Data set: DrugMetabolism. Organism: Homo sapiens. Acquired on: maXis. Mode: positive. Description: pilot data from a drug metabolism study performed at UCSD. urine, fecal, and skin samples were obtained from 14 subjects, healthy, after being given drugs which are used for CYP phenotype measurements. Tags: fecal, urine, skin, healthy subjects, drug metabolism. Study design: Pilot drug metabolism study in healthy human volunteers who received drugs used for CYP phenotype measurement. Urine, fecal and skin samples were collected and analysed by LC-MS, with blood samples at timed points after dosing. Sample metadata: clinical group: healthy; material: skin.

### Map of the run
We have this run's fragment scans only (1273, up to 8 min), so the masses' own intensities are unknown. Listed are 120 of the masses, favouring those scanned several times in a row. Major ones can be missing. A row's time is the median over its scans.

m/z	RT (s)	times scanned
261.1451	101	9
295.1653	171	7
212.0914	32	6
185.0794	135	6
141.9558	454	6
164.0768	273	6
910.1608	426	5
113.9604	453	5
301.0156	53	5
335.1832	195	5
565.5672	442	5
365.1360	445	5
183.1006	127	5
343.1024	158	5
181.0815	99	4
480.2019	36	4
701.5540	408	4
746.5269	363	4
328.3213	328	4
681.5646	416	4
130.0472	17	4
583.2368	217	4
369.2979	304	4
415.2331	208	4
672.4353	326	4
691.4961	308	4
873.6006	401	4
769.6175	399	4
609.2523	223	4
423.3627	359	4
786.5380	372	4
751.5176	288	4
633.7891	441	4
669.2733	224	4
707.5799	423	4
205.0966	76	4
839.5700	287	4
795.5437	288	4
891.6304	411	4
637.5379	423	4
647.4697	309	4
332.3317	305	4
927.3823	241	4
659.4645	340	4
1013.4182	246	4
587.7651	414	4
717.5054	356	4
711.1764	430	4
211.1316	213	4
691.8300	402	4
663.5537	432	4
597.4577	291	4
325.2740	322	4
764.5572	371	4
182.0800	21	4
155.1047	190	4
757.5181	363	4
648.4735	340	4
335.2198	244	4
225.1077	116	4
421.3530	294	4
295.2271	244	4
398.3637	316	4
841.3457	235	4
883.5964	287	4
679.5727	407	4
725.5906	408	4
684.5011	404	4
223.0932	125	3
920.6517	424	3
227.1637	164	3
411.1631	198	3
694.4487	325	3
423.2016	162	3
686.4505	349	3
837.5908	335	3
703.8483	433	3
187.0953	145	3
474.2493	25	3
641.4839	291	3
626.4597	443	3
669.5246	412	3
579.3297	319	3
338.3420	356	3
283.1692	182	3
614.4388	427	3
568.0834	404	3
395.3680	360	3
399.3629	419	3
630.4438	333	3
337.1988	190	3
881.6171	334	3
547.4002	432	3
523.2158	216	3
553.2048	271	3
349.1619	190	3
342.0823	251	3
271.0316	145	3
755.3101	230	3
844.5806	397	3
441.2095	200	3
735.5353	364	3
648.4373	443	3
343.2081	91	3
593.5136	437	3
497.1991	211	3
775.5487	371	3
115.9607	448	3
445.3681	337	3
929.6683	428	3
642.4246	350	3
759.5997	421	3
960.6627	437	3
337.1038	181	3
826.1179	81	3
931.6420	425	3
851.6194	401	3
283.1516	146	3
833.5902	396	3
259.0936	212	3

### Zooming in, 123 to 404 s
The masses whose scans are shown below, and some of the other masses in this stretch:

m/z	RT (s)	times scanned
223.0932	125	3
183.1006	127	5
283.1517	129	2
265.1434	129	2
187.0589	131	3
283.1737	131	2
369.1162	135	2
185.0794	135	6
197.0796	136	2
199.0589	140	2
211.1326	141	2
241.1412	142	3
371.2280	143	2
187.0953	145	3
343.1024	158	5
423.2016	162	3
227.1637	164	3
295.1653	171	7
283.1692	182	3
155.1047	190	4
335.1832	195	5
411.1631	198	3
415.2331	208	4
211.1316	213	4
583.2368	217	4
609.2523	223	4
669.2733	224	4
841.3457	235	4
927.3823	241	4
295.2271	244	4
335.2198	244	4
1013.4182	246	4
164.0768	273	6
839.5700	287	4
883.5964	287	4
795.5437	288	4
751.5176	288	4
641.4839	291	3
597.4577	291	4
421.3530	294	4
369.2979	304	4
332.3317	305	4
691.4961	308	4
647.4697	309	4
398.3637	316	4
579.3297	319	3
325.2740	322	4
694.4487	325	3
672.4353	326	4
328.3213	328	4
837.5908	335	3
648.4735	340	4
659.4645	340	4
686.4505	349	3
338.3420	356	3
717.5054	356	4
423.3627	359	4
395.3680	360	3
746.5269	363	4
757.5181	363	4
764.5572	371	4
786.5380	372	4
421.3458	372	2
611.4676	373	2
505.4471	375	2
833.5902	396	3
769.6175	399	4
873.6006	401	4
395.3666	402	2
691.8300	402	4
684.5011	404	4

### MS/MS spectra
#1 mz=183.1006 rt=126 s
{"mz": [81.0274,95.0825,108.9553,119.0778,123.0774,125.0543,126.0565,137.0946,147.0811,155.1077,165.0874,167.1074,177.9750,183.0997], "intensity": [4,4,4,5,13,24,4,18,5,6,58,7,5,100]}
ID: Best ion formula, uncertain: C10H15O3+.

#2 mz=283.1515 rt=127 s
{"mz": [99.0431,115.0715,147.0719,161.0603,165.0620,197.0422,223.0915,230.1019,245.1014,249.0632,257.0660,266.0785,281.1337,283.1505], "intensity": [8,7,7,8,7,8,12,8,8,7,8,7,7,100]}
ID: Best ion formula, uncertain: C15H23O5+. This scan alone may not settle the call.

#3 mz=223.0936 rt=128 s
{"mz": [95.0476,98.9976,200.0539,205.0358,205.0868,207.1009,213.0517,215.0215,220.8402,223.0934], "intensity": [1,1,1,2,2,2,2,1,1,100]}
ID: Best ion formula, uncertain: C10H16NaO4+. This scan alone may not settle the call.

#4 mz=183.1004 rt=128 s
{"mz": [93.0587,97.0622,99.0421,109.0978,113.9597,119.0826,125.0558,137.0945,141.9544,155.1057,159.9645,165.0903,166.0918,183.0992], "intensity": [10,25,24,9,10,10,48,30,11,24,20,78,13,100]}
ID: Best ion formula, uncertain: C10H15O3+.

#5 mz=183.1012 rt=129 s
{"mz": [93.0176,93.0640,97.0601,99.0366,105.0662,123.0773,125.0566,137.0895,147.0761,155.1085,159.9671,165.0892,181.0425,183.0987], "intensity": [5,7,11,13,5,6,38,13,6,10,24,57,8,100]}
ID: Best ion formula, uncertain: C10H15O3+.

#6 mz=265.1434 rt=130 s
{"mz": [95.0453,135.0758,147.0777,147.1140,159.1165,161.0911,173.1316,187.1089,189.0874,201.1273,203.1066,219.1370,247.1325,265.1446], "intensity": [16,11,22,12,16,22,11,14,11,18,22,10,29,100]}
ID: Ion formula C15H21O4+; adduct and structure open.

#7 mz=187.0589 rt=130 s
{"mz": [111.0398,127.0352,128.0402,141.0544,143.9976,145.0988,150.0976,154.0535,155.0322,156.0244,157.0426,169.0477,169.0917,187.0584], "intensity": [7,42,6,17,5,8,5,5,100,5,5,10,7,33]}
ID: Ion C8H11O5+, likely [M+H]+ of C8H10O5; structure open. This scan alone may not settle the call.
Peak assignments: 141.0544 C7H9O3+; 155.0322 C7H7O4+; 169.0477 C8H9O4+; 187.0584 C8H11O5+ (precursor)
Possible structures for C8H10O5 [M+H]+ (probability): 5,6-dimethoxybenzene-1,2,4-triol, COc1c(O)cc(O)c(O)c1OC, p=0.07; 3,6-dimethoxybenzene-1,2,4-triol, COc1cc(O)c(OC)c(O)c1O (in silico), p=0.07; 2,4-dimethoxybenzene-1,3,5-triol, COc1c(O)cc(O)c(OC)c1O, p=0.04; 4R-Talactone B, COC(=O)CC1=C(O)C(=O)OC1C, p=0.04; not listed, p=0.78

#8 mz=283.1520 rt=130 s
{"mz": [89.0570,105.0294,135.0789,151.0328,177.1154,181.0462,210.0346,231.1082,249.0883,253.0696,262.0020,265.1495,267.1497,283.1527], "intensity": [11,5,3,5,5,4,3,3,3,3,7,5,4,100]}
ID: Best ion formula, uncertain: C15H23O5+. This scan alone may not settle the call.

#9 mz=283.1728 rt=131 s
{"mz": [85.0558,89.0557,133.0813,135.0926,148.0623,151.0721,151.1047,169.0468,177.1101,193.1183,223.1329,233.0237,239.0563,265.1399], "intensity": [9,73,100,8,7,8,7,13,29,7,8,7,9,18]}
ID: Best ion formula, uncertain: C12H27O7+. This scan alone may not settle the call. Much of the strong signal is not assigned to this ion.

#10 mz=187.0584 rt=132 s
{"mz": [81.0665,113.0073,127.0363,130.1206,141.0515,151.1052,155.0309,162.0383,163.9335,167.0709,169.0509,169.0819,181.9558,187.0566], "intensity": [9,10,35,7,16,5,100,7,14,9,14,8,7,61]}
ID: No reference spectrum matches. Candidate ion formulas, none certain: C6H12NaO5+ 0.10. Losses from the precursor: CH4O to 155.0309, CH2O2 to 141.0515, C2H4O2 to 127.0363.

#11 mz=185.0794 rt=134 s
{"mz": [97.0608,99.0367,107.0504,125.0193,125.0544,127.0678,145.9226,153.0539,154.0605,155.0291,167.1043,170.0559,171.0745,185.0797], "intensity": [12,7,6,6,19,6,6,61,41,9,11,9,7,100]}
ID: Ion C9H13O4+, likely [M+H]+ of C9H12O4; structure open.
Peak assignments: 153.0539 C8H9O3+; 185.0797 C9H13O4+ (precursor)
Possible structures for C9H12O4 [M+H]+ (probability): 3,4,5-Trimethoxyphenol, COc1cc(O)cc(OC)c1OC, p=0.26; 2,3,5-trimethoxyphenol, COc1cc(O)c(OC)c(OC)c1, p=0.05; methyl 7-oxo-5-oxaspiro[3.4]octane-8-carboxylate, COC(=O)C1C(=O)COC12CCC2, p=0.04; not listed, p=0.65

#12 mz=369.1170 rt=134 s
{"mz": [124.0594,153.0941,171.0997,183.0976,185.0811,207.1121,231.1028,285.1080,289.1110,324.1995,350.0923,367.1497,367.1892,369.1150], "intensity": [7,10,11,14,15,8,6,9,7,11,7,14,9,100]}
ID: Best ion formula, uncertain: C15H22NaO9+. This ion alone may not settle the call.

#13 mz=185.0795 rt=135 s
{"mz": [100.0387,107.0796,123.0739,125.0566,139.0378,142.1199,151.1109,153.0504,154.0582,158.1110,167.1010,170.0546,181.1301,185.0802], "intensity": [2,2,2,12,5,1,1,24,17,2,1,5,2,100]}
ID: Ion formula C9H13O4+; adduct and structure open. May be an in-source fragment.

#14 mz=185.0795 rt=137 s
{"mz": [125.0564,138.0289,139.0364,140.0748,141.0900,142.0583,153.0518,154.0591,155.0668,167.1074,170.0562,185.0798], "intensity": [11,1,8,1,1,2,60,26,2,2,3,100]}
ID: Ion formula C9H13O4+; adduct and structure open. This scan alone may not settle the call.

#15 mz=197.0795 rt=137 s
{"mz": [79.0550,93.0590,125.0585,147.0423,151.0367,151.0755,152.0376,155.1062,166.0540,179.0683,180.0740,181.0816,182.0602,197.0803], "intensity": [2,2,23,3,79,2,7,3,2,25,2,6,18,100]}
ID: [M+H]+ of C10H12O4; best candidate, uncertain: beta-Hydroxypropiovanillone, COc1cc(C(=O)CCO)ccc1O. Likely class: Organooxygen compounds.
Peak assignments: 125.0585 C7H9O2+; 151.0367 C8H7O3+; 179.0683 C10H11O3+; 197.0803 C10H13O4+ (precursor)
Possible structures for C10H12O4 [M+H]+ (probability): beta-Hydroxypropiovanillone, COc1cc(C(=O)CCO)ccc1O, p=0.56; 3-hydroxy-1-(3-hydroxy-4-methoxyphenyl)propan-1-one, COc1ccc(C(=O)CCO)cc1O, p=0.03; not listed, p=0.41

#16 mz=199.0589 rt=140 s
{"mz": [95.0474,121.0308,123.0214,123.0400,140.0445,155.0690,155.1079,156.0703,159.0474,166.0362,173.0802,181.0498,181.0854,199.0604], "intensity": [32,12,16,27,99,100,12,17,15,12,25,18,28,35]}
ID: [M+H]+ of C9H10O5; best candidate, uncertain: Syringic acid, COc1cc(C(=O)O)cc(OC)c1O.

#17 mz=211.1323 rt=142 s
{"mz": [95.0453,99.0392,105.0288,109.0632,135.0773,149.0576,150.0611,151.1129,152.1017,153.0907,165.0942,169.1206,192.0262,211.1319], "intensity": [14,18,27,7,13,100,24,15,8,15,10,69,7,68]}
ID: Ion C12H19O3+, likely [M+H]+ of C12H18O3; structure open. This scan alone may not settle the call.
Peak assignments: 109.0632 C7H9O+; 149.0576 C9H9O2+; 153.0907 C9H13O2+; 169.1206 C10H17O2+; 211.1319 C12H19O3+ (precursor)

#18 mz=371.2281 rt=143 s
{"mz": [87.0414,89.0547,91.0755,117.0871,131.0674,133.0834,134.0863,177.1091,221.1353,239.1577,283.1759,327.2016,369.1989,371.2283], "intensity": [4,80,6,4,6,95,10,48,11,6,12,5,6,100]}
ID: Ion formula C16H35O9+; adduct and structure open. This scan alone may not settle the call. Much of the strong signal is not assigned to this ion.

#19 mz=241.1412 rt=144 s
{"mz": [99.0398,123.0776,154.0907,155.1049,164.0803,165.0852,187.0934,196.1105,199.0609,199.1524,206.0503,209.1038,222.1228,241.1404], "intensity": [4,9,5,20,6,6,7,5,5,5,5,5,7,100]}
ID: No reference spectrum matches. No formula scored well.

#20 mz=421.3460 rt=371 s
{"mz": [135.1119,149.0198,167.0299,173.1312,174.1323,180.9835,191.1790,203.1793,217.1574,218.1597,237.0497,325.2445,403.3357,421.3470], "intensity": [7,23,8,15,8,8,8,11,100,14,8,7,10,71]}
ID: Best ion formula, uncertain: C30H45O+.
Peak assignments: 173.1312 C13H17+; 191.1790 C14H23+; 203.1793 C15H23+; 217.1574 C15H21O+; 403.3357 C30H43+
Possible structures (probability): CC(C)C1C(O)CC2(C)CCC3(C)C(=CCC4C5(C)C=CC(=O)C(C)(C)C5CCC43C)C12 as [M+H-H2O]+, p=0.10; C=C1CCC2(C)CCC3(C)C(=CCC4C5(C)CCC(=O)C(C)(C)C5C=CC43C)C2C1C as [M+H]+, p=0.10; not listed, p=0.80

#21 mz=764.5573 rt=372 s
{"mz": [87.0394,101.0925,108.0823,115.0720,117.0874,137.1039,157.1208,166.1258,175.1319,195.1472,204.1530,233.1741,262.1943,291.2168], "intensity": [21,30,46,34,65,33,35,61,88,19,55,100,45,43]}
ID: Probably HexCer 36:2;O3, C42H79NO9, as [M+Na]+. This ion alone may not settle the call.
Peak assignments: 157.1208 C9H17O2+; 175.1319 C9H19O3+; 233.1741 C12H25O4+; 291.2168 C15H31O5+

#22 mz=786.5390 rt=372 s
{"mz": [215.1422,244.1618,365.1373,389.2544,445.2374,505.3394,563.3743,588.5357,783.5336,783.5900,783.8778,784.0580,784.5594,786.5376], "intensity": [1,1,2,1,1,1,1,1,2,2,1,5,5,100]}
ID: Appears at about the same time as scan 21, and the two masses fit one molecule, C42H79NO9, as [M+Na]+ there and [M+2Na-H]+ here. Going by this scan only: Best ion formula, uncertain: C46H77NO7P+. This ion alone may not settle the call.

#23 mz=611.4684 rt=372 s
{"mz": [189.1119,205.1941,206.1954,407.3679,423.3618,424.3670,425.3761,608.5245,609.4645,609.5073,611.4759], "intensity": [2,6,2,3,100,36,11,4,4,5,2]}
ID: Ion C39H63O5+, likely [M+H]+ of C39H62O5; structure open. Likely class: Prenol lipids.
Peak assignments: 205.1941 C15H25+; 423.3618 C30H47O+; 425.3761 C30H49O+

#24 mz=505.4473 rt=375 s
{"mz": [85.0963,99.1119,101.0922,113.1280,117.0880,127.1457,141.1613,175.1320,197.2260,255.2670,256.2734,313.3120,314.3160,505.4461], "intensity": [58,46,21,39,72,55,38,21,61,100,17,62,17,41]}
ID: Best ion formula, uncertain: C29H61O6+. Much of the strong signal is not assigned to this ion.

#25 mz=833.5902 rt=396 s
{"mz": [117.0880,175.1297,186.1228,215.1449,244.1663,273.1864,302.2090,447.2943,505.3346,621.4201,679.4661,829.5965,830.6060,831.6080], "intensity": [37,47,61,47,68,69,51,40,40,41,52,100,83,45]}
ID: Best ion formula, uncertain: C48H83NO8P+. What was isolated is the M+1 isotope of that ion.

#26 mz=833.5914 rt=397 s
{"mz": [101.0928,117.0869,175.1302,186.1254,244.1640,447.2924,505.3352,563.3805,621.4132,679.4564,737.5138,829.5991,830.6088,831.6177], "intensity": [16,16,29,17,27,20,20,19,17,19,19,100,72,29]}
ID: Best ion formula, uncertain: C48H83NO8P+. What was isolated is the M+1 isotope of that ion.

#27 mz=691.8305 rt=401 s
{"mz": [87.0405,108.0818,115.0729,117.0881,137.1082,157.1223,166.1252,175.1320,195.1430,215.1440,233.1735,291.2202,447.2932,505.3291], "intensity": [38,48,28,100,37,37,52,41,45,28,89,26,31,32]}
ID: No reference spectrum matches. No formula scored well. By mass alone: 137.1082 C8H13N2+, 108.0818 C7H10N+.

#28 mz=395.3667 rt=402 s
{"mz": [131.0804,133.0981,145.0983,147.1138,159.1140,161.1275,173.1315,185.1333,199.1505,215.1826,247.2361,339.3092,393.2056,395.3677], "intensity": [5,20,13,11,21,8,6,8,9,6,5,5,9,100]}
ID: Best ion formula, uncertain: C29H47+. This scan alone may not settle the call.

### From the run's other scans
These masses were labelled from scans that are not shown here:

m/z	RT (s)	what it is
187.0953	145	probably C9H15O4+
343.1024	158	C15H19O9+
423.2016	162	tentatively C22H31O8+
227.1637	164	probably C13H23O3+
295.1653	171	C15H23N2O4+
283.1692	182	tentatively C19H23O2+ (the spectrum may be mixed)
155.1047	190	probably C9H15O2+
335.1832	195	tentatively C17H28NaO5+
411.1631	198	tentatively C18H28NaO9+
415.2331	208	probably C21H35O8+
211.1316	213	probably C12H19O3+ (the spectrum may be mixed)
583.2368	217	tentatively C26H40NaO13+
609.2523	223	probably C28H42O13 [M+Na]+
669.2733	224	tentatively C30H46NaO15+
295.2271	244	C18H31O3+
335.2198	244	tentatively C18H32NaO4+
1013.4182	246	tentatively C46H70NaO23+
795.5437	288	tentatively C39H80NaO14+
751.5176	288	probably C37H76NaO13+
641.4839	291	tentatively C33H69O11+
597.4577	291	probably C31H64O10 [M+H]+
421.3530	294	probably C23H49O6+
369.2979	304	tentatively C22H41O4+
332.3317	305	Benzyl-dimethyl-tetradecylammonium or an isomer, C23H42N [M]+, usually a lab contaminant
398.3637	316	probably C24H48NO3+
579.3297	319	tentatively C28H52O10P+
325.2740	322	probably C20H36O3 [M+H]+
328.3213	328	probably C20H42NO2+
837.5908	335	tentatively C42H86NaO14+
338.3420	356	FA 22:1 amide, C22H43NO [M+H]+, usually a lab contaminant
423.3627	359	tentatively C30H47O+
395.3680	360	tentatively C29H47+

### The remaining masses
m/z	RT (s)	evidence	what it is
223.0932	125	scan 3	tentatively C10H16NaO4+
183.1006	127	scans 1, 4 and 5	tentatively C10H15O3+
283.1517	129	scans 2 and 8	tentatively C15H23O5+
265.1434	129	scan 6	probably C15H21O4+
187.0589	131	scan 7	probably C8H10O5 [M+H]+
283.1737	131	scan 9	tentatively C12H27O7+ (the spectrum may be mixed), in a PEG-type series, so probably a contaminant
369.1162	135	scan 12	tentatively C15H22NaO9+
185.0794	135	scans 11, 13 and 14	probably C9H12O4 [M+H]+
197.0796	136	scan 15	tentatively beta-Hydroxypropiovanillone, C10H12O4 [M+H]+
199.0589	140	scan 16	tentatively Syringic acid, C9H10O5 [M+H]+
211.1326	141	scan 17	probably C12H18O3 [M+H]+
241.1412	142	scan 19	unlabelled
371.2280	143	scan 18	probably C16H35O9+ (the spectrum may be mixed), in a PEG-type series, so probably a contaminant
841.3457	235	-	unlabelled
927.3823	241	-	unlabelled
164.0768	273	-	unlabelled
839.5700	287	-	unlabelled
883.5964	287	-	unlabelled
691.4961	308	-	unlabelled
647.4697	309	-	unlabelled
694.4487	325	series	probably a PEG-type polymer or detergent, in a series with steps of C2H4O
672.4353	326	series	probably a PEG-type polymer or detergent, in a series with steps of C2H4O
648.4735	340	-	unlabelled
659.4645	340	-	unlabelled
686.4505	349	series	probably a PEG-type polymer or detergent, in a series with steps of C2H4O
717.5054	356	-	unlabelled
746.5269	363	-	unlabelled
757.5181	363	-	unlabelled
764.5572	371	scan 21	likely HexCer 36:2;O3, C42H79NO9 [M+Na]+
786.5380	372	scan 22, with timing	tentatively C46H77NO7P+, though it may just be [M+2Na-H]+ of the molecule that gives 764.5572 (likely HexCer 36:2;O3)
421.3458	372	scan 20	tentatively C30H45O+
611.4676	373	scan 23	probably C39H62O5 [M+H]+
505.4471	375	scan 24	tentatively C29H61O6+ (the spectrum may be mixed)
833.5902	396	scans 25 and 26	perhaps an isotope peak of C48H83NO8P+
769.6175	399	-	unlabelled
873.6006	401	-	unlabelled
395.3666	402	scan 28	tentatively C29H47+
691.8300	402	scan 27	unlabelled
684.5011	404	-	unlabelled